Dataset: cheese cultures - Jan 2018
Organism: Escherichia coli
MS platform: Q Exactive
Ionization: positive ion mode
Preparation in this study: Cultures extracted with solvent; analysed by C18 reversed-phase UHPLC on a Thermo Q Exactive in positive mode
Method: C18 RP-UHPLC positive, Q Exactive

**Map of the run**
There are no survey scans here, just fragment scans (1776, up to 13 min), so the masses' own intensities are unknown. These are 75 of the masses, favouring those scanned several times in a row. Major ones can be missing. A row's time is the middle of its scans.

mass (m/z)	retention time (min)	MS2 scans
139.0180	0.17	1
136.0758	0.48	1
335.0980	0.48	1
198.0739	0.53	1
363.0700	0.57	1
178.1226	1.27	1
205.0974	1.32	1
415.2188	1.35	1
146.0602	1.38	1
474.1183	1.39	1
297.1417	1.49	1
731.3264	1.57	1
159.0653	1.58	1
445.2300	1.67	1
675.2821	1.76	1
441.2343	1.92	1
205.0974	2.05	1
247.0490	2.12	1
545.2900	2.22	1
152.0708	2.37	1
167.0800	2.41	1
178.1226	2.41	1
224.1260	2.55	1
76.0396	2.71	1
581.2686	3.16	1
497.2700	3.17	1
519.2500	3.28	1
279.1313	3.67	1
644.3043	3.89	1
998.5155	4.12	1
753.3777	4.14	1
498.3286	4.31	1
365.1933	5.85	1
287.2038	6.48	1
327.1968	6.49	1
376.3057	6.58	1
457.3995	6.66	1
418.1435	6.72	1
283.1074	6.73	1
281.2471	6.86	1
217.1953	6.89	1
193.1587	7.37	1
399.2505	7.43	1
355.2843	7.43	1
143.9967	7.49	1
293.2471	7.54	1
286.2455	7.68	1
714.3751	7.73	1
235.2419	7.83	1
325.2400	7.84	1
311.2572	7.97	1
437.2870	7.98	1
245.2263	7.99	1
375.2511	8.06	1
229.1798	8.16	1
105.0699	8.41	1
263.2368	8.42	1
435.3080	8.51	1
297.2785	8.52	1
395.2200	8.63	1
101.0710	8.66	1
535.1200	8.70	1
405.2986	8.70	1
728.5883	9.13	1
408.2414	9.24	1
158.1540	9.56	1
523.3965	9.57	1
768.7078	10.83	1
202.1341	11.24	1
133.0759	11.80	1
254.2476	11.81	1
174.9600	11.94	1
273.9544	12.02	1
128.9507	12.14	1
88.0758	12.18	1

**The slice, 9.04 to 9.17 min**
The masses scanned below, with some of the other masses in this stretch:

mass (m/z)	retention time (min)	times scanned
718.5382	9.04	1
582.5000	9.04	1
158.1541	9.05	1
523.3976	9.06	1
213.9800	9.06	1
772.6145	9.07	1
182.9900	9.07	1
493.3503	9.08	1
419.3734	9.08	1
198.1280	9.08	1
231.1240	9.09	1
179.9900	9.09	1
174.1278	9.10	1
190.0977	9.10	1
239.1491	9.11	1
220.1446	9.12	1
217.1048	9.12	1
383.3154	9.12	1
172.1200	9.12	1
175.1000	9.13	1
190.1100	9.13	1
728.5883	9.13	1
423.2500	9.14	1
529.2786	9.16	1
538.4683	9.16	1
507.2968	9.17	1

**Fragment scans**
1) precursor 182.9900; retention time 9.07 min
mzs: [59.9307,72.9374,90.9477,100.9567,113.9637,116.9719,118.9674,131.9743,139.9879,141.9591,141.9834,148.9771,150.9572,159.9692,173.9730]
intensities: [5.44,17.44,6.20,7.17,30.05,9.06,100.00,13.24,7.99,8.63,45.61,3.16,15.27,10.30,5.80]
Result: Likely inorganic or metal-containing ion. (p = 0.80)

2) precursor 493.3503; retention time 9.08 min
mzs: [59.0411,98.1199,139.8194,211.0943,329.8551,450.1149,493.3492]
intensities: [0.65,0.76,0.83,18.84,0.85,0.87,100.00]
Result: C27H50NaO6+; most likely C27H50O6 as [M+Na]+. No structure assigned. (p = 0.70).
Fragment ions:
- m/z 493.3492 precursor
- m/z 211.0943 C9H16NaO4+

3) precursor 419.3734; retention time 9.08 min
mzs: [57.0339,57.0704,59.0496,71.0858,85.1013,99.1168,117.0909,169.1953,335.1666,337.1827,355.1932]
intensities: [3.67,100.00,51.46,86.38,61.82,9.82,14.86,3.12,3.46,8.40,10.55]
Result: [M+H]+ of C24H50O5; a weak lead is CCCCCCCCCCCCOCC(C)OCC(C)OCC(C)OCC(C)O or something close to it. (p = 0.54). Class: Organooxygen compounds.
Fragment ions:
- m/z 117.0909 C6H13O2+
- m/z 99.1168 C7H15+
- m/z 85.1013 C6H13+
- m/z 71.0858 C5H11+
- m/z 59.0496 C3H7O+
- m/z 57.0704 C4H9+

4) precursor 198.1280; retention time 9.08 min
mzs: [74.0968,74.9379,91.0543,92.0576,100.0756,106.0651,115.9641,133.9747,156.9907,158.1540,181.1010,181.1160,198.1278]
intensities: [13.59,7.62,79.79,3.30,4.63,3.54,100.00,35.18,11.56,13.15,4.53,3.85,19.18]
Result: The ion is C14H16N+. Some main peaks are unassigned, so the spectrum may be mixed.

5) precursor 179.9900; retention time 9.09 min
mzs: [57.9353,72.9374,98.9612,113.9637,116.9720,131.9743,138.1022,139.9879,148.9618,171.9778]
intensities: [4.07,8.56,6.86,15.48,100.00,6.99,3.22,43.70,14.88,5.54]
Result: Likely inorganic or metal-containing ion. (p = 0.80)

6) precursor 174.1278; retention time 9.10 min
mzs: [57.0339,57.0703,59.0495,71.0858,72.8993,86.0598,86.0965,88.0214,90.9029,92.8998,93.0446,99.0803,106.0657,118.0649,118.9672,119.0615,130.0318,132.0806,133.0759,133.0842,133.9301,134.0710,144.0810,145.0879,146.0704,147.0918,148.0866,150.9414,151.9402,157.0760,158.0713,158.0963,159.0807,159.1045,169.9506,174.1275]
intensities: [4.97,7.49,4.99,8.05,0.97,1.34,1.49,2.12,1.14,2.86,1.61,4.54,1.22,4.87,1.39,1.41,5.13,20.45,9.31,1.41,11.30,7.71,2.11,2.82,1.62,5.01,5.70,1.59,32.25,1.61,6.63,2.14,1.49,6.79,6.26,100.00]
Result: The ion is C12H16N+.

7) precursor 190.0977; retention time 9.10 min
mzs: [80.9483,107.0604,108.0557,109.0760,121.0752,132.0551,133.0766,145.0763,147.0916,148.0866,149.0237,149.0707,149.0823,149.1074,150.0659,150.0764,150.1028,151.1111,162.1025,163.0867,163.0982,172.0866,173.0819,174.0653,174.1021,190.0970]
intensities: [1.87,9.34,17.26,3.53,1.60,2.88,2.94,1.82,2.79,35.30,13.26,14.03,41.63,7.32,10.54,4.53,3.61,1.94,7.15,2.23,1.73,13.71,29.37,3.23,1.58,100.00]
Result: The ion is C10H12N3O+. (p = 1.00).
Fragment ions:
- m/z 190.0970 precursor
- m/z 174.0653 C9H8N3O+ loss of CH4
- m/z 172.0866 C10H10N3+ loss of H2O
- m/z 163.0867 C9H11N2O+ loss of HCN
- m/z 162.1025 C9H12N3+ loss of CO
- m/z 150.0659 C7H8N3O+ loss of C3H4
- m/z 149.0707 C8H9N2O+ loss of C2H3N
- m/z 148.0866 C8H10N3+ loss of C2H2O
- m/z 147.0916 C9H11N2+ loss of HNCO
- m/z 145.0763 C9H9N2+ loss of CH3NO
- m/z 133.0766 C8H9N2+ loss of C2H3NO
- m/z 132.0551 C7H6N3+ loss of C3H6O
- m/z 109.0760 C6H9N2+ loss of C4H3NO
- m/z 108.0557 C5H6N3+ loss of C5H6O
- m/z 107.0604 C6H7N2+ loss of C4H5NO

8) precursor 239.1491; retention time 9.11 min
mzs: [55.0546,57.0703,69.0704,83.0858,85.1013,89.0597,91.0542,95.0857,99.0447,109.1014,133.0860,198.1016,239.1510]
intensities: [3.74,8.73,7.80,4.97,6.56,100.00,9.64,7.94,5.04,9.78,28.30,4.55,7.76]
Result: Tentatively pentaethylene glycol, OCCOCCOCCOCCOCCO (C10H22O6, [M+H]+). (p = 0.64). Class: Organooxygen compounds.
Fragment ions:
- m/z 239.1510 precursor
- m/z 133.0860 C6H13O3+ loss of C4H10O3
- m/z 109.1014 C8H13+
- m/z 99.0447 C5H7O2+
- m/z 95.0857 C7H11+
- m/z 91.0542 C7H7+
- m/z 89.0597 C4H9O2+ loss of C6H14O4
- m/z 85.1013 C6H13+ loss of C4H10O6
- m/z 83.0858 C6H11+
- m/z 69.0704 C5H9+
- m/z 57.0703 C4H9+ loss of C6H14O6
Candidates for C10H22O6 [M+H]+, with the chance of each:
- 64% pentaethylene glycol, OCCOCCOCCOCCOCCO
- 36% something else

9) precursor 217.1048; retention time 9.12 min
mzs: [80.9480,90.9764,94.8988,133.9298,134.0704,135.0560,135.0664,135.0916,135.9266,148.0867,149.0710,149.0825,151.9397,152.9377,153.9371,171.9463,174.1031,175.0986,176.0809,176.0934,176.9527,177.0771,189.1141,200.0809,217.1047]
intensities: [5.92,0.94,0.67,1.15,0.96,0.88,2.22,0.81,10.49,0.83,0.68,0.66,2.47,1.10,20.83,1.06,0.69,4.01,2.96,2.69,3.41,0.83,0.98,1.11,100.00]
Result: Likely inorganic or metal-containing ion. (p = 0.80)

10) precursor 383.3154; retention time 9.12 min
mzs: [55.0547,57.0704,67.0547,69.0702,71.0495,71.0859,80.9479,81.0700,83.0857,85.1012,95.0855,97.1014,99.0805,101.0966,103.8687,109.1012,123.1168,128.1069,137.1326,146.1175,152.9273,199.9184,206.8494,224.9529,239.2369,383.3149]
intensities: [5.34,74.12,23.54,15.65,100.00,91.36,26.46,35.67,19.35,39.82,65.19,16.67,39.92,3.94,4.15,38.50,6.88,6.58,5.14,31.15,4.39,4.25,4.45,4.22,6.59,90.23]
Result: C23H43O4+; most likely C23H44O5 as [M+H-H2O]+. No structure assigned. (p = 0.81). Class: Glycerolipids.
Fragment ions:
- m/z 383.3149 precursor
- m/z 239.2369 C16H31O+ loss of C7H12O3
- m/z 137.1326 C10H17+
- m/z 123.1168 C9H15+
- m/z 109.1012 C8H13+
- m/z 99.0805 C6H11O+
- m/z 97.1014 C7H13+
- m/z 95.0855 C7H11+
- m/z 85.1012 C6H13+
- m/z 83.0857 C6H11+
- m/z 81.0700 C6H9+
- m/z 71.0859 C5H11+
- m/z 71.0495 C4H7O+
- m/z 69.0702 C5H9+
- m/z 67.0547 C5H7+
- m/z 57.0704 C4H9+
- m/z 55.0547 C4H7+

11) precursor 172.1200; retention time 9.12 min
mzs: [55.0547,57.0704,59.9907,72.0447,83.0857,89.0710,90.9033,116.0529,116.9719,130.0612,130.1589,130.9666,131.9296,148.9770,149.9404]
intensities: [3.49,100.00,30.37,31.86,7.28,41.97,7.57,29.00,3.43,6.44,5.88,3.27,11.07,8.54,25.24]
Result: Fragments with one fitting formula: 89.0710 C3H9N2O+.

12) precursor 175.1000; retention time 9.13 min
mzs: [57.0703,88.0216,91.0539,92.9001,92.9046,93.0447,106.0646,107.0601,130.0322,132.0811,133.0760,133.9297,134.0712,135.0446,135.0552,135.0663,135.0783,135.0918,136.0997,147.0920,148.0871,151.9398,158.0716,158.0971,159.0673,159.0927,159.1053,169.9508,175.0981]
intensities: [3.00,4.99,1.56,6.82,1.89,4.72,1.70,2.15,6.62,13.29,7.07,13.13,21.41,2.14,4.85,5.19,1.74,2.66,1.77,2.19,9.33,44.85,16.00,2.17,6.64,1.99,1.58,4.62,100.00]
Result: Fragments with one fitting formula: 132.0811 C9H10N+, 57.0703 C4H9+.

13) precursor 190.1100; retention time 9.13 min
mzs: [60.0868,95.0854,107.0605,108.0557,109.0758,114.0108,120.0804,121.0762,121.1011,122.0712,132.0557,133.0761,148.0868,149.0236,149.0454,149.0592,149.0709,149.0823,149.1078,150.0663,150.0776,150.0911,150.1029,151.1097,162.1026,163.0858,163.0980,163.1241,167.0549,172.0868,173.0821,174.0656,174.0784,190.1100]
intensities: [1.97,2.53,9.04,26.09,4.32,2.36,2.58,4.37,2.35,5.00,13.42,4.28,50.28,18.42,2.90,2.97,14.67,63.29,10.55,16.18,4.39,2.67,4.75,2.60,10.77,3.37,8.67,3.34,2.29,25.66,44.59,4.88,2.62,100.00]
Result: Losses from the precursor: HCN to 163.0980. Fragments with one fitting formula: 173.0821 C9H9N4+, 163.0980 C8H11N4+, 162.1026 C9H12N3+, 150.0776 C6H8N5+, 149.1078 C9H13N2+, 149.0823 C7H9N4+, 148.0868 C8H10N3+, 133.0761 C8H9N2+, 132.0557 C7H6N3+, 122.0712 C6H8N3+, 121.0762 C7H9N2+, 109.0758 C6H9N2+, 108.0557 C5H6N3+, 107.0605 C6H7N2+.

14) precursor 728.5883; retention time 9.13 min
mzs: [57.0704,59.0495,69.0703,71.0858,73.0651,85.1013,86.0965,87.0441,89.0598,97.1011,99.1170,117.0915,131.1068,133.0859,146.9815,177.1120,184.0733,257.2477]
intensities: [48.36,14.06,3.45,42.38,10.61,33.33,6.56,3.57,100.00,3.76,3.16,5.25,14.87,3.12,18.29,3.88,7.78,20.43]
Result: [M+NH4]+ of C38H78O11; a weak lead is CCCCCCCCCCCCCCCCCCOCCOCCOCCOCCOCCOCCOCCOCCOCCOCCO or something close to it. (p = 0.66). Class: Organooxygen compounds.
Fragment ions:
- m/z 257.2477 C16H33O2+
- m/z 131.1068 C7H15O2+
- m/z 117.0915 C6H13O2+
- m/z 85.1013 C6H13+
- m/z 73.0651 C4H9O+
- m/z 71.0858 C5H11+
- m/z 59.0495 C3H7O+
- m/z 57.0704 C4H9+

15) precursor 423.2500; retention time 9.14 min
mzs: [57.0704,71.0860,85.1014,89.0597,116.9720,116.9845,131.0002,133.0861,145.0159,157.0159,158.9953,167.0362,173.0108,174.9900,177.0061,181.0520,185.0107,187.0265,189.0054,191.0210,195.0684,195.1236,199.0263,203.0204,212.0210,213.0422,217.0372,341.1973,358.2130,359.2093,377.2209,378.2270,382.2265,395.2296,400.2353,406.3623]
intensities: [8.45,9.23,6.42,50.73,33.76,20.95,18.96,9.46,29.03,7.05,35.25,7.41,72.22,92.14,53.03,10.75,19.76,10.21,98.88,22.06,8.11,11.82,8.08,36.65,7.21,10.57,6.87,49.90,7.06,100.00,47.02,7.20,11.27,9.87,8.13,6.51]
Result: Fragments with one fitting formula: 133.0861 C6H13O3+, 89.0597 C4H9O2+, 85.1014 C6H13+, 71.0860 C5H11+, 57.0704 C4H9+.

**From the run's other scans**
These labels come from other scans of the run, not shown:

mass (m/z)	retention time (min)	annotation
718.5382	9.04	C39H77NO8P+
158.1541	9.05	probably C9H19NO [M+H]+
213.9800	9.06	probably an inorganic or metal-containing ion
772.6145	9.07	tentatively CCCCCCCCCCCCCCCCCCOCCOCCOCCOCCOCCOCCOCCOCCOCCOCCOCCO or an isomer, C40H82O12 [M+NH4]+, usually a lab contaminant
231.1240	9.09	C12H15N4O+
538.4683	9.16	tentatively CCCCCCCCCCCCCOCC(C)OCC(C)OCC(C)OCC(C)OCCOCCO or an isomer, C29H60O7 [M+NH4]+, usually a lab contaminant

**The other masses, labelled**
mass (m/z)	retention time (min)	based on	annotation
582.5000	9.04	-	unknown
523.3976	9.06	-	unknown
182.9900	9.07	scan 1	probably an inorganic or metal-containing ion
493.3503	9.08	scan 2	probably C27H50O6 [M+Na]+
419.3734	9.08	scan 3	tentatively CCCCCCCCCCCCOCC(C)OCC(C)OCC(C)OCC(C)O or an isomer, C24H50O5 [M+H]+, usually a lab contaminant
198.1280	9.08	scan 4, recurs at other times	probably C14H16N+ (the spectrum may be mixed) (perhaps background, or a peak's tail)
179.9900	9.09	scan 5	probably an inorganic or metal-containing ion
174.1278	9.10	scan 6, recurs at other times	probably C12H16N+ (perhaps background, or a peak's tail)
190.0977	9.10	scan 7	C10H12N3O+
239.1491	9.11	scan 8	tentatively pentaethylene glycol, C10H22O6 [M+H]+, usually a lab contaminant
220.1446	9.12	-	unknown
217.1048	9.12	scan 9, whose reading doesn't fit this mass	unknown
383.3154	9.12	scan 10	probably C23H44O5 [M+H-H2O]+
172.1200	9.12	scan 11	unknown
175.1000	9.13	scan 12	unknown
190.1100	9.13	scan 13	unknown
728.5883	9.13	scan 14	tentatively CCCCCCCCCCCCCCCCCCOCCOCCOCCOCCOCCOCCOCCOCCOCCOCCO or an isomer, C38H78O11 [M+NH4]+, usually a lab contaminant
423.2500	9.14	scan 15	unknown
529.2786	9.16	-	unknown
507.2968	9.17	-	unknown